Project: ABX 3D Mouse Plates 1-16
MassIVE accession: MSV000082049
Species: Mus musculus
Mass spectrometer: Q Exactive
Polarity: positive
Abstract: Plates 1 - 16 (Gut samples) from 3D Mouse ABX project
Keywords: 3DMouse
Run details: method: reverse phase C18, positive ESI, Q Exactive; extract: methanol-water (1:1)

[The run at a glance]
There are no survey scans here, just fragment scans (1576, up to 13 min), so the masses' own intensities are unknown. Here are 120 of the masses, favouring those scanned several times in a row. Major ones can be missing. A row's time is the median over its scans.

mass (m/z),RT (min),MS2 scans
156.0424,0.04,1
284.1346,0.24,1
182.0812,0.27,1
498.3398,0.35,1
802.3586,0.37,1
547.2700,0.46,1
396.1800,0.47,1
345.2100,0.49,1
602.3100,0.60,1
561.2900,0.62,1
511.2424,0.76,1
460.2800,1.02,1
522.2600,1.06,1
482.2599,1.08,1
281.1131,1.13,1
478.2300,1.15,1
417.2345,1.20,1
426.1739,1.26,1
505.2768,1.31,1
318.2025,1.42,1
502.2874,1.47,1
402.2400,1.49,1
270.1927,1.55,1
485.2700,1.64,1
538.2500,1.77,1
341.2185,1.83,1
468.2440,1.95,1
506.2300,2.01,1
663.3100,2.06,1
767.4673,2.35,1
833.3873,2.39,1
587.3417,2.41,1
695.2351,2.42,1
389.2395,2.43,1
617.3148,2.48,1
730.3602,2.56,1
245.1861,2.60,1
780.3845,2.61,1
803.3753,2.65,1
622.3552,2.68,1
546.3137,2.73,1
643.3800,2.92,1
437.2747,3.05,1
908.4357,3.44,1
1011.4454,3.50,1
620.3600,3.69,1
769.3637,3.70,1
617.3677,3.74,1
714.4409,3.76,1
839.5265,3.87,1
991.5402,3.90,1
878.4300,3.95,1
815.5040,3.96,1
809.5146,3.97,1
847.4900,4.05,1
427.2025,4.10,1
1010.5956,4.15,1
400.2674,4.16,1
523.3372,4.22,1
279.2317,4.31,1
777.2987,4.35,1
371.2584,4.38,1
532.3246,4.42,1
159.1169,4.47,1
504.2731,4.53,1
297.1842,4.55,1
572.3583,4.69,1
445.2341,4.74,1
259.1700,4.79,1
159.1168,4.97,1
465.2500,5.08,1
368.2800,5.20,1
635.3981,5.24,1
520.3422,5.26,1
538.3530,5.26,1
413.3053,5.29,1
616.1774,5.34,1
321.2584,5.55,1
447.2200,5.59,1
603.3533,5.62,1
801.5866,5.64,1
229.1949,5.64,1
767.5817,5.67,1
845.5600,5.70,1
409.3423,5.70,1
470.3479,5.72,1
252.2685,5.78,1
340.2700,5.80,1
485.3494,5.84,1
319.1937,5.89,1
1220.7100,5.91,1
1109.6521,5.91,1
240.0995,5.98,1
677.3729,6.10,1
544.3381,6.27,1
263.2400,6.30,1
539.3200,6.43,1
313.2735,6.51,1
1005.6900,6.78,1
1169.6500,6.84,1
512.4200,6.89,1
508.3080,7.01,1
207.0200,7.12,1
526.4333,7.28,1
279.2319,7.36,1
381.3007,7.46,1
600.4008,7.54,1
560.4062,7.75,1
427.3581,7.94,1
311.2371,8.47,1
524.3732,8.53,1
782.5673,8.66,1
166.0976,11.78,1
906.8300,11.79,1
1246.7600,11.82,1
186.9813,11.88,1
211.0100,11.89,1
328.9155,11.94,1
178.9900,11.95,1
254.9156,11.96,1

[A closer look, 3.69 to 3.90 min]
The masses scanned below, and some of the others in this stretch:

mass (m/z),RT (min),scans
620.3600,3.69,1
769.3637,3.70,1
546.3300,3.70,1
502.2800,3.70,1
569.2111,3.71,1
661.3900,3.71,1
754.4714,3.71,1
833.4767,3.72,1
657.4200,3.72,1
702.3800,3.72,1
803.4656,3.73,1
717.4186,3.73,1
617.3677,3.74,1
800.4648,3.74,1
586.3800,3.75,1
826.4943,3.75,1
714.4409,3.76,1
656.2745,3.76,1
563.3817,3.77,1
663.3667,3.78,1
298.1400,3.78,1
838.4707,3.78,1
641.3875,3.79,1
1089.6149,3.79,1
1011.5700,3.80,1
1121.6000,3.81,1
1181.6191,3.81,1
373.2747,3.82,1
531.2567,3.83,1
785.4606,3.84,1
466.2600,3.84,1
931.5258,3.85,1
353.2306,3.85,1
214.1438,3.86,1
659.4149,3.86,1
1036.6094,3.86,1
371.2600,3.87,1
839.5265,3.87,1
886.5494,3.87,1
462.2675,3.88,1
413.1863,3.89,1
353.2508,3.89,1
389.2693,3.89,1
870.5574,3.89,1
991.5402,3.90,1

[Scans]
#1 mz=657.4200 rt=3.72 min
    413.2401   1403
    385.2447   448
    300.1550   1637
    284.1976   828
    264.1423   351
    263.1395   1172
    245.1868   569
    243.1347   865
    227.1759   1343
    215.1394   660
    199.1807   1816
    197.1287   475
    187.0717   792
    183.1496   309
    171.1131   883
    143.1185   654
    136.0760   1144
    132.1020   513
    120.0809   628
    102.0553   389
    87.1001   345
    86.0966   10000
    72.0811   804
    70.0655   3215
Tentative composition C31H57N6O9+. Another ion of the same compound would help confirm this. Confidence 0.54.
Peak formulas, by exact mass:
413.2401: C19H33N4O6+
300.1550: C13H22N3O5+
284.1976: C14H26N3O3+
263.1395: C14H19N2O3+
245.1868: C12H25N2O3+
227.1759: C12H23N2O2+
215.1394: C10H19N2O3+
199.1807: C11H23N2O+
197.1287: C10H17N2O2+
187.0717: C7H11N2O4+
171.1131: C8H15N2O2+
143.1185: C7H15N2O+
136.0760: C8H10NO+
132.1020: C6H14NO2+
120.0809: C8H10N+
86.0966: C5H12N+
72.0811: C4H10N+
70.0655: C4H8N+

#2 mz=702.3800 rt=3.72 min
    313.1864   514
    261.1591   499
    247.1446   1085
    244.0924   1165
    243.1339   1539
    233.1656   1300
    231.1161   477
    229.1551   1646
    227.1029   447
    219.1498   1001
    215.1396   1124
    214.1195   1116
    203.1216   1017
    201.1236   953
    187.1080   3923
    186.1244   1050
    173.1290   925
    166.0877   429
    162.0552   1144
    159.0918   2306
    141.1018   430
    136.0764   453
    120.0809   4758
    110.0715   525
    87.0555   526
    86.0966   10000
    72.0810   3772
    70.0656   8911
Low-mass fragments fit 173.1290 C8H17N2O2+, 159.0918 C10H11N2+, 120.0809 C8H10N+, 110.0715 C5H8N3+, 87.0555 C3H7N2O+, 86.0966 C5H12N+, 72.0810 C4H10N+, 70.0656 C4H8N+. Possible markers: 159.0918 (tryptophan immonium), 120.0809 (phenylalanine immonium), 86.0966 (leucine or isoleucine immonium).

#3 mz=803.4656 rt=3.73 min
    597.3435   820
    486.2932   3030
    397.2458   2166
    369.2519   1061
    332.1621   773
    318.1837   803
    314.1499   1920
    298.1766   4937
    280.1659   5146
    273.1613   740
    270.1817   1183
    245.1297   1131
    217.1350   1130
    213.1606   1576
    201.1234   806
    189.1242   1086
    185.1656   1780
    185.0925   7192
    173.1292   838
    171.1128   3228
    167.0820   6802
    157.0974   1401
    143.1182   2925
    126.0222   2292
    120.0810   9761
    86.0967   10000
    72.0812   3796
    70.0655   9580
Tentative composition C39H63N8O10+. Confidence 0.59.
Peak formulas, by exact mass:
486.2932: C22H40N5O7+
369.2519: C19H29N8+
314.1499: C17H20N3O3+
298.1766: C14H24N3O4+
280.1659: C14H22N3O3+
270.1817: C13H24N3O3+
245.1297: C14H17N2O2+
213.1606: C11H21N2O2+
201.1234: C9H17N2O3+
189.1242: C8H17N2O3+
185.1656: C10H21N2O+
185.0925: C8H13N2O3+
173.1292: C8H17N2O2+
171.1128: C8H15N2O2+
167.0820: C8H11N2O2+
157.0974: C7H13N2O2+
143.1182: C7H15N2O+
120.0810: C8H10N+
86.0967: C5H12N+
72.0812: C4H10N+
70.0655: C4H8N+

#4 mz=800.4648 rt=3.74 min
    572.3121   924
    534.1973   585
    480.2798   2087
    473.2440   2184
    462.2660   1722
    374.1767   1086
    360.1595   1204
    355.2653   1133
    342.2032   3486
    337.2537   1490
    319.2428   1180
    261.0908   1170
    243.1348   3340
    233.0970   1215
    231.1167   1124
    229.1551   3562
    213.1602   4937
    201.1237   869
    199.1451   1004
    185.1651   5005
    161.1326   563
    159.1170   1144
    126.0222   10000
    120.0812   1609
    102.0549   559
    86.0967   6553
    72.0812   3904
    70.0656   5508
Low-mass fragments fit 161.1326 C12H17+, 159.1170 C12H15+, 120.0812 C8H10N+, 102.0549 C4H8NO2+, 86.0967 C5H12N+, 72.0812 C4H10N+, 70.0656 C4H8N+. Possible markers: 120.0812 (phenylalanine immonium), 86.0967 (leucine or isoleucine immonium), 70.0656 (proline immonium).

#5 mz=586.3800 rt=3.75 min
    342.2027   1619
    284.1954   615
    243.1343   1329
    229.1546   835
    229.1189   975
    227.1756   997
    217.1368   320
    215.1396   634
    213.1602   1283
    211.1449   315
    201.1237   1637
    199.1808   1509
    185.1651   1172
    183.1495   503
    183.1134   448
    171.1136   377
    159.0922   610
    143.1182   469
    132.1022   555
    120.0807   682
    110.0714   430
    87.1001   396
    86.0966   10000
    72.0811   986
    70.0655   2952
Likely formula C28H51N5O8 ([M+H]+, ion C28H52N5O8+). Confidence 0.89.
Peak formulas, by exact mass:
342.2027: C16H28N3O5+
243.1343: C11H19N2O4+
229.1546: C11H21N2O3+
229.1189: C10H17N2O4+
227.1756: C12H23N2O2+
215.1396: C10H19N2O3+
213.1602: C11H21N2O2+
201.1237: C9H17N2O3+
199.1808: C11H23N2O+
185.1651: C10H21N2O+
183.1495: C10H19N2O+
183.1134: C9H15N2O2+
159.0922: C10H11N2+
143.1182: C7H15N2O+
132.1022: C6H14NO2+
120.0807: C8H10N+
110.0714: C5H8N3+
86.0966: C5H12N+
72.0811: C4H10N+
70.0655: C4H8N+

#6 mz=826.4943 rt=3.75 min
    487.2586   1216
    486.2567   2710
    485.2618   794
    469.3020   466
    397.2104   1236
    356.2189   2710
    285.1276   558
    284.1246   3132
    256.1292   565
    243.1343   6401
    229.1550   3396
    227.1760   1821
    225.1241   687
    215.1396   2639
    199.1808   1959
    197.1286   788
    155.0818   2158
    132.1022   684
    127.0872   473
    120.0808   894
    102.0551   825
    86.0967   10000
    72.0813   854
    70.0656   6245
Low-mass fragments fit 155.0818 C7H11N2O2+, 132.1022 C6H14NO2+, 120.0808 C8H10N+, 102.0551 C4H8NO2+, 86.0967 C5H12N+, 72.0813 C4H10N+, 70.0656 C4H8N+. Possible markers: 86.0967 (leucine or isoleucine immonium), 70.0656 (proline immonium).

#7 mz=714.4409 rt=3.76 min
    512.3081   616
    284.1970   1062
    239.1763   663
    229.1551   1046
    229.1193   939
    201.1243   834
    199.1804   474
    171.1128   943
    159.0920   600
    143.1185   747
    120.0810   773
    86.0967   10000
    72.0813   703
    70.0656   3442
Low-mass fragments fit 171.1128 C8H15N2O2+, 159.0920 C10H11N2+, 143.1185 C7H15N2O+, 120.0810 C8H10N+, 86.0967 C5H12N+, 72.0813 C4H10N+, 70.0656 C4H8N+. Possible markers: 86.0967 (leucine or isoleucine immonium), 70.0656 (proline immonium).

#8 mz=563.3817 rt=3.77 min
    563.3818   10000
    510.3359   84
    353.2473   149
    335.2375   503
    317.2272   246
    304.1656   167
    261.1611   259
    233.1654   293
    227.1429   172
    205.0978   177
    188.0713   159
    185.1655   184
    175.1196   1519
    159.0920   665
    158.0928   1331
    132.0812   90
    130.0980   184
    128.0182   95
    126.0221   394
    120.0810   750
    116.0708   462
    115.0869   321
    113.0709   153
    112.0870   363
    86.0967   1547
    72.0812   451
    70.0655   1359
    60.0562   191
Tentative composition C30H51N4O6+. Confidence 0.69.
Peak formulas, by exact mass:
563.3818: C30H51N4O6+ precursor
353.2473: C24H33O2+
304.1656: C16H22N3O3+
261.1611: C15H21N2O2+
233.1654: C14H21N2O+
227.1429: C16H19O+
205.0978: C11H13N2O2+
188.0713: C11H10NO2+
185.1655: C10H21N2O+
175.1196: C6H15N4O2+
159.0920: C10H11N2+
158.0928: C6H12N3O2+
132.0812: C9H10N+
130.0980: C5H12N3O+
128.0182: CH6NO6+
120.0810: C8H10N+
116.0708: C5H10NO2+
115.0869: C5H11N2O+
113.0709: C5H9N2O+
112.0870: C5H10N3+
86.0967: C5H12N+
72.0812: C4H10N+
70.0655: C4H8N+

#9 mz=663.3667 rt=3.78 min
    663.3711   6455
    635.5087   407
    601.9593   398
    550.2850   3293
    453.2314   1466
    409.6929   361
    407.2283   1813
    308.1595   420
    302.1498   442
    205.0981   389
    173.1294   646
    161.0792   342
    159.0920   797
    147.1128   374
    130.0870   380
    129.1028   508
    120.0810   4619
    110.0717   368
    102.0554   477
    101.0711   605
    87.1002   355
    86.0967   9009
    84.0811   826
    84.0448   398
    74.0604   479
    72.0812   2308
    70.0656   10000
Likely formula C30H52N6O9 ([M+Na]+, ion C30H52N6NaO9+). Another ion of the same compound would help confirm this. Confidence 0.71.
Peak formulas, by exact mass:
663.3711: C30H52N6NaO9+ precursor
550.2850: C24H41N5NaO8+
302.1498: C16H20N3O3+
159.0920: C10H11N2+
129.1028: C6H13N2O+
120.0810: C8H10N+
102.0554: C4H8NO2+
101.0711: C4H9N2O+
86.0967: C5H12N+
84.0811: C5H10N+
74.0604: C3H8NO+
72.0812: C4H10N+
70.0656: C4H8N+

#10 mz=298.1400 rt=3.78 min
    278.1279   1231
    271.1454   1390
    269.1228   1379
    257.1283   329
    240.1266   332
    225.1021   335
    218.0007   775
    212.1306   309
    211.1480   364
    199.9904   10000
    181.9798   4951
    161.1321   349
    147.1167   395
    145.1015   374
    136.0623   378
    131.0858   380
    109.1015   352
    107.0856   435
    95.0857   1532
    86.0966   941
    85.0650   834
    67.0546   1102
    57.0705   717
Low-mass fragments fit 95.0857 C7H11+, 86.0966 C5H12N+, 85.0650 C5H9O+, 67.0546 C5H7+, 57.0705 C4H9+.

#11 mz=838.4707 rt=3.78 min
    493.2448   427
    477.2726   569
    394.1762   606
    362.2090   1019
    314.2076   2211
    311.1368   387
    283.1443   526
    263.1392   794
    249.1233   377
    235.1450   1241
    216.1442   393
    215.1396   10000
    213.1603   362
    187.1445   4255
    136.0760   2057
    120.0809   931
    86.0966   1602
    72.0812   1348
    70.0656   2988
Likely formula C43H63N7O10 ([M+H]+, ion C43H64N7O10+). Confidence 0.72.
Peak formulas, by exact mass:
394.1762: C22H24N3O4+
314.2076: C15H28N3O4+
283.1443: C17H19N2O2+
263.1392: C14H19N2O3+
235.1450: C13H19N2O2+
215.1396: C10H19N2O3+
187.1445: C9H19N2O2+
136.0760: C8H10NO+
120.0809: C8H10N+
86.0966: C5H12N+
72.0812: C4H10N+
70.0656: C4H8N+

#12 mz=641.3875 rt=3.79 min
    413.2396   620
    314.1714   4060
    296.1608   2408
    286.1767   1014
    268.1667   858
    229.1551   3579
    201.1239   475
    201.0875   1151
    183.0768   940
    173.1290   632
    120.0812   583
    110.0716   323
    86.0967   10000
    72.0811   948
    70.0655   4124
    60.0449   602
Likely formula C30H52N6O9 ([M+H]+, ion C30H53N6O9+). Confidence 0.81.
Peak formulas, by exact mass:
413.2396: C19H33N4O6+
314.1714: C14H24N3O5+
296.1608: C14H22N3O4+
286.1767: C13H24N3O4+
268.1667: C13H22N3O3+
229.1551: C11H21N2O3+
201.1239: C9H17N2O3+
201.0875: C8H13N2O4+
183.0768: C8H11N2O3+
173.1290: C8H17N2O2+
120.0812: C8H10N+
86.0967: C5H12N+
72.0811: C4H10N+
70.0655: C4H8N+
60.0449: C2H6NO+

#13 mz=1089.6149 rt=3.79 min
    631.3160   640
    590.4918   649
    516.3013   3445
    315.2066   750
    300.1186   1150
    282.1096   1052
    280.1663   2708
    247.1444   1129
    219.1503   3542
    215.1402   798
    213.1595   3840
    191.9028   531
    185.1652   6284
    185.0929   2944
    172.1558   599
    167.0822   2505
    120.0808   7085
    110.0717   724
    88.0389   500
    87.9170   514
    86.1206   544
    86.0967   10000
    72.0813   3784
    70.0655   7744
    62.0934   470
Likely formula C52H84N10O15 ([M+H]+, ion C52H85N10O15+). Confidence 0.73.
Peak formulas, by exact mass:
315.2066: C19H27N2O2+
300.1186: C12H18N3O6+
280.1663: C14H22N3O3+
247.1444: C14H19N2O2+
219.1503: C13H19N2O+
215.1402: C10H19N2O3+
213.1595: C11H21N2O2+
185.1652: C10H21N2O+
185.0929: C8H13N2O3+
172.1558: C7H18N5+
167.0822: C8H11N2O2+
120.0808: C8H10N+
110.0717: C5H8N3+
88.0389: C3H6NO2+
86.0967: C5H12N+
72.0813: C4H10N+
70.0655: C4H8N+

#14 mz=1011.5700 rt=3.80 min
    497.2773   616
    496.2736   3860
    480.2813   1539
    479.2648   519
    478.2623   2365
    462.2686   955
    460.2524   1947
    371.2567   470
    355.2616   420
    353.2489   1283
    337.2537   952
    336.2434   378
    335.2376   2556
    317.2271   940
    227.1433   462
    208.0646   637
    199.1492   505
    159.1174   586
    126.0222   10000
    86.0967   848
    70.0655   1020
Low-mass fragments fit 159.1174 C12H15+, 86.0967 C5H12N+, 70.0655 C4H8N+.

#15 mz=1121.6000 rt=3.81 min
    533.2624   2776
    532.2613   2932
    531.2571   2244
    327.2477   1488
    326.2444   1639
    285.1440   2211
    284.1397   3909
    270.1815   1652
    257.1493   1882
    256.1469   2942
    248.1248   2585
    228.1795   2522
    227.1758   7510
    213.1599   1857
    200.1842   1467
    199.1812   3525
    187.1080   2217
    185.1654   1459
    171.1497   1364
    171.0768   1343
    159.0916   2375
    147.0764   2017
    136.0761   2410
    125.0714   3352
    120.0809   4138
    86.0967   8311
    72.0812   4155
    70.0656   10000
Low-mass fragments fit 171.1497 C9H19N2O+, 171.0768 C7H11N2O3+, 159.0916 C10H11N2+, 147.0764 C5H11N2O3+, 136.0761 C8H10NO+, 125.0714 C6H9N2O+, 120.0809 C8H10N+, 86.0967 C5H12N+, 72.0812 C4H10N+, 70.0656 C4H8N+. Possible markers: 159.0916 (tryptophan immonium), 136.0761 (tyrosine immonium), 120.0809 (phenylalanine immonium).

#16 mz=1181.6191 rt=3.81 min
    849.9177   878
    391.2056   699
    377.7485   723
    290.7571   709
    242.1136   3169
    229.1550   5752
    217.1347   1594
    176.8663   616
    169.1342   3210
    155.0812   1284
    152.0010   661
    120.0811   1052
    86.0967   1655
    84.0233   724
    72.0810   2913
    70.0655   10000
Tentative composition C56H85N12O16+. Confidence 0.78. Likely class: Polypeptides.
Peak formulas, by exact mass:
242.1136: C10H16N3O4+
229.1550: C11H21N2O3+
217.1347: C13H17N2O+
169.1342: C9H17N2O+
155.0812: C7H11N2O2+
120.0811: C8H10N+
86.0967: C5H12N+
72.0810: C4H10N+
70.0655: C4H8N+

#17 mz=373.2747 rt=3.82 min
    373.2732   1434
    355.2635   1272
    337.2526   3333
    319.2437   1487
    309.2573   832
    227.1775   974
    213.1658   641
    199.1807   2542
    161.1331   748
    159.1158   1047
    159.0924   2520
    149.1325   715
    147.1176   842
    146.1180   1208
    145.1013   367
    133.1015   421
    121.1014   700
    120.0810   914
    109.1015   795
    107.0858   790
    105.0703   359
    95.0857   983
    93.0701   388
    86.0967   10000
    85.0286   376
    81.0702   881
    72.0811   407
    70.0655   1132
Neutral losses: H2O to 355.2635, 3 H2O to 319.2437. Low-mass fragments fit 161.1331 C12H17+, 159.0924 C10H11N2+, 149.1325 C11H17+, 147.1176 C11H15+, 146.1180 C7H16NO2+, 121.1014 C9H13+, 120.0810 C8H10N+, 109.1015 C8H13+, 107.0858 C8H11+, 95.0857 C7H11+, 86.0967 C5H12N+, 81.0702 C6H9+, 70.0655 C4H8N+. Possible markers: 159.0924 (tryptophan immonium), 86.0967 (leucine or isoleucine immonium).

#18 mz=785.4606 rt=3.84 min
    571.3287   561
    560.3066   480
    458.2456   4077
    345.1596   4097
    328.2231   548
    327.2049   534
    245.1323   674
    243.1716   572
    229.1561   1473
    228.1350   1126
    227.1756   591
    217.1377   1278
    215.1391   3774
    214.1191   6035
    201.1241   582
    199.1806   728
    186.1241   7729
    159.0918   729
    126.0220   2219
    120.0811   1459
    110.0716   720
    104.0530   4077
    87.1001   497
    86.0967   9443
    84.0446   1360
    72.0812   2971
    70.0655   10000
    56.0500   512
Low-mass fragments fit 159.0918 C10H11N2+, 120.0811 C8H10N+, 110.0716 C5H8N3+, 86.0967 C5H12N+, 84.0446 C4H6NO+, 72.0812 C4H10N+, 70.0655 C4H8N+, 56.0500 C3H6N+. Possible markers: 86.0967 (leucine or isoleucine immonium), 70.0655 (proline immonium).

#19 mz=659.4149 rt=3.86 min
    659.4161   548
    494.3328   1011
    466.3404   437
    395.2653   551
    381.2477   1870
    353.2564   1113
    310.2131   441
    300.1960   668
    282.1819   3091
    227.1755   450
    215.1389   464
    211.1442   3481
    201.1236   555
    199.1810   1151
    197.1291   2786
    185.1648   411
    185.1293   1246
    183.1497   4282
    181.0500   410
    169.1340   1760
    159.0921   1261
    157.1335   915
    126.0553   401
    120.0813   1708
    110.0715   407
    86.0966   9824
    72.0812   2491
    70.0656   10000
Likely formula C34H54N6O7 ([M+H]+, ion C34H55N6O7+). Confidence 0.88. Likely class: Polypeptides. This scan alone may not settle the call.
Peak formulas, by exact mass:
659.4161: C34H55N6O7+ precursor
494.3328: C25H44N5O5+
466.3404: C24H44N5O4+
395.2653: C20H35N4O4+
310.2131: C16H28N3O3+
300.1960: C19H26NO2+
282.1819: C14H24N3O3+
227.1755: C12H23N2O2+
215.1389: C10H19N2O3+
211.1442: C11H19N2O2+
201.1236: C9H17N2O3+
199.1810: C11H23N2O+
197.1291: C10H17N2O2+
185.1648: C10H21N2O+
185.1293: C9H17N2O2+
183.1497: C10H19N2O+
181.0500: C9H9O4+
169.1340: C9H17N2O+
159.0921: C10H11N2+
157.1335: C8H17N2O+
126.0553: C6H8NO2+
120.0813: C8H10N+
110.0715: C5H8N3+
86.0966: C5H12N+
72.0812: C4H10N+
70.0656: C4H8N+

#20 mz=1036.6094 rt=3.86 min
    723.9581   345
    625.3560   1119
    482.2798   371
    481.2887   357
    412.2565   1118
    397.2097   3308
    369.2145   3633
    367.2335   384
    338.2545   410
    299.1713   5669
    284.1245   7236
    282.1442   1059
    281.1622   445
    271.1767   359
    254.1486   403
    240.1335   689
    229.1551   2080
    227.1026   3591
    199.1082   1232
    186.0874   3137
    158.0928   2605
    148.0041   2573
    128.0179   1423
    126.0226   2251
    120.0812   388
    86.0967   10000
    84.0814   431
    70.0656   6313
Low-mass fragments fit 158.0928 C6H12N3O2+, 86.0967 C5H12N+, 70.0656 C4H8N+. Possible markers: 86.0967 (leucine or isoleucine immonium), 70.0656 (proline immonium).

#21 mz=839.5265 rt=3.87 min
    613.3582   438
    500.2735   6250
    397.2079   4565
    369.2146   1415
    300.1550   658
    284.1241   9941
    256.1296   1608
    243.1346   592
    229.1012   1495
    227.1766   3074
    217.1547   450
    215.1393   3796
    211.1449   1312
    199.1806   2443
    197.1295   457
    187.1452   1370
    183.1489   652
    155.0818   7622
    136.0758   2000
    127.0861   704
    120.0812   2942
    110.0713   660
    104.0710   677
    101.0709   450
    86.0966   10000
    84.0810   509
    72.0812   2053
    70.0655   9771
Low-mass fragments fit 155.0818 C7H11N2O2+, 136.0758 C8H10NO+, 120.0812 C8H10N+, 110.0713 C5H8N3+, 104.0710 C4H10NO2+, 86.0966 C5H12N+, 84.0810 C5H10N+, 72.0812 C4H10N+, 70.0655 C4H8N+. Possible markers: 136.0758 (tyrosine immonium), 120.0812 (phenylalanine immonium), 86.0966 (leucine or isoleucine immonium).

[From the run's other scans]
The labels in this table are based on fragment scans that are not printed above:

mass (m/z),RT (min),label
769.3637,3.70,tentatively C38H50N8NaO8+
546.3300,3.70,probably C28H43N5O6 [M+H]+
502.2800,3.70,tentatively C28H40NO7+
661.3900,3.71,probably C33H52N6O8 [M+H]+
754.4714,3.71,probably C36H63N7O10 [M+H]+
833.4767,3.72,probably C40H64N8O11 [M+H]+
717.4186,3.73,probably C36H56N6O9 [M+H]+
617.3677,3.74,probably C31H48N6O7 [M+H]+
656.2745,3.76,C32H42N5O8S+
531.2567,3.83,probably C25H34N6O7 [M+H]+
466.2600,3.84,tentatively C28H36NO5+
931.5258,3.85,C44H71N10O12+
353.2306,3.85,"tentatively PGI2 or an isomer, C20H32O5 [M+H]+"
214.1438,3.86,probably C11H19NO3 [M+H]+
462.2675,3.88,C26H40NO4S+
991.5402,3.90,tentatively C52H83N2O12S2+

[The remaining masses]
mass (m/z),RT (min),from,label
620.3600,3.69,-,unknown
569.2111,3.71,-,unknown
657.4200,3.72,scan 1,tentatively C31H57N6O9+
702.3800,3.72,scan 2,unknown
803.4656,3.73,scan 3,tentatively C39H63N8O10+
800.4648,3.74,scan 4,unknown
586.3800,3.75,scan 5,probably C28H51N5O8 [M+H]+
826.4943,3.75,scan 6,unknown
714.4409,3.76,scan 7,unknown
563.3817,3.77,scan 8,tentatively C30H51N4O6+
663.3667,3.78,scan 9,probably C30H52N6O9 [M+Na]+
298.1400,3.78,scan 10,unknown
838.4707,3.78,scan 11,probably C43H63N7O10 [M+H]+
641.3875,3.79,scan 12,probably C30H52N6O9 [M+H]+
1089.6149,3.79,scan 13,probably C52H84N10O15 [M+H]+
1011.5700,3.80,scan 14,unknown
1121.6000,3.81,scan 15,unknown
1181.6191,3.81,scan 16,tentatively C56H85N12O16+
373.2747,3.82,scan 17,unknown
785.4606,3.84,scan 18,unknown
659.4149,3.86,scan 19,probably C34H54N6O7 [M+H]+
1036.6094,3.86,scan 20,unknown
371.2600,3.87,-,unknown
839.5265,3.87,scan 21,unknown
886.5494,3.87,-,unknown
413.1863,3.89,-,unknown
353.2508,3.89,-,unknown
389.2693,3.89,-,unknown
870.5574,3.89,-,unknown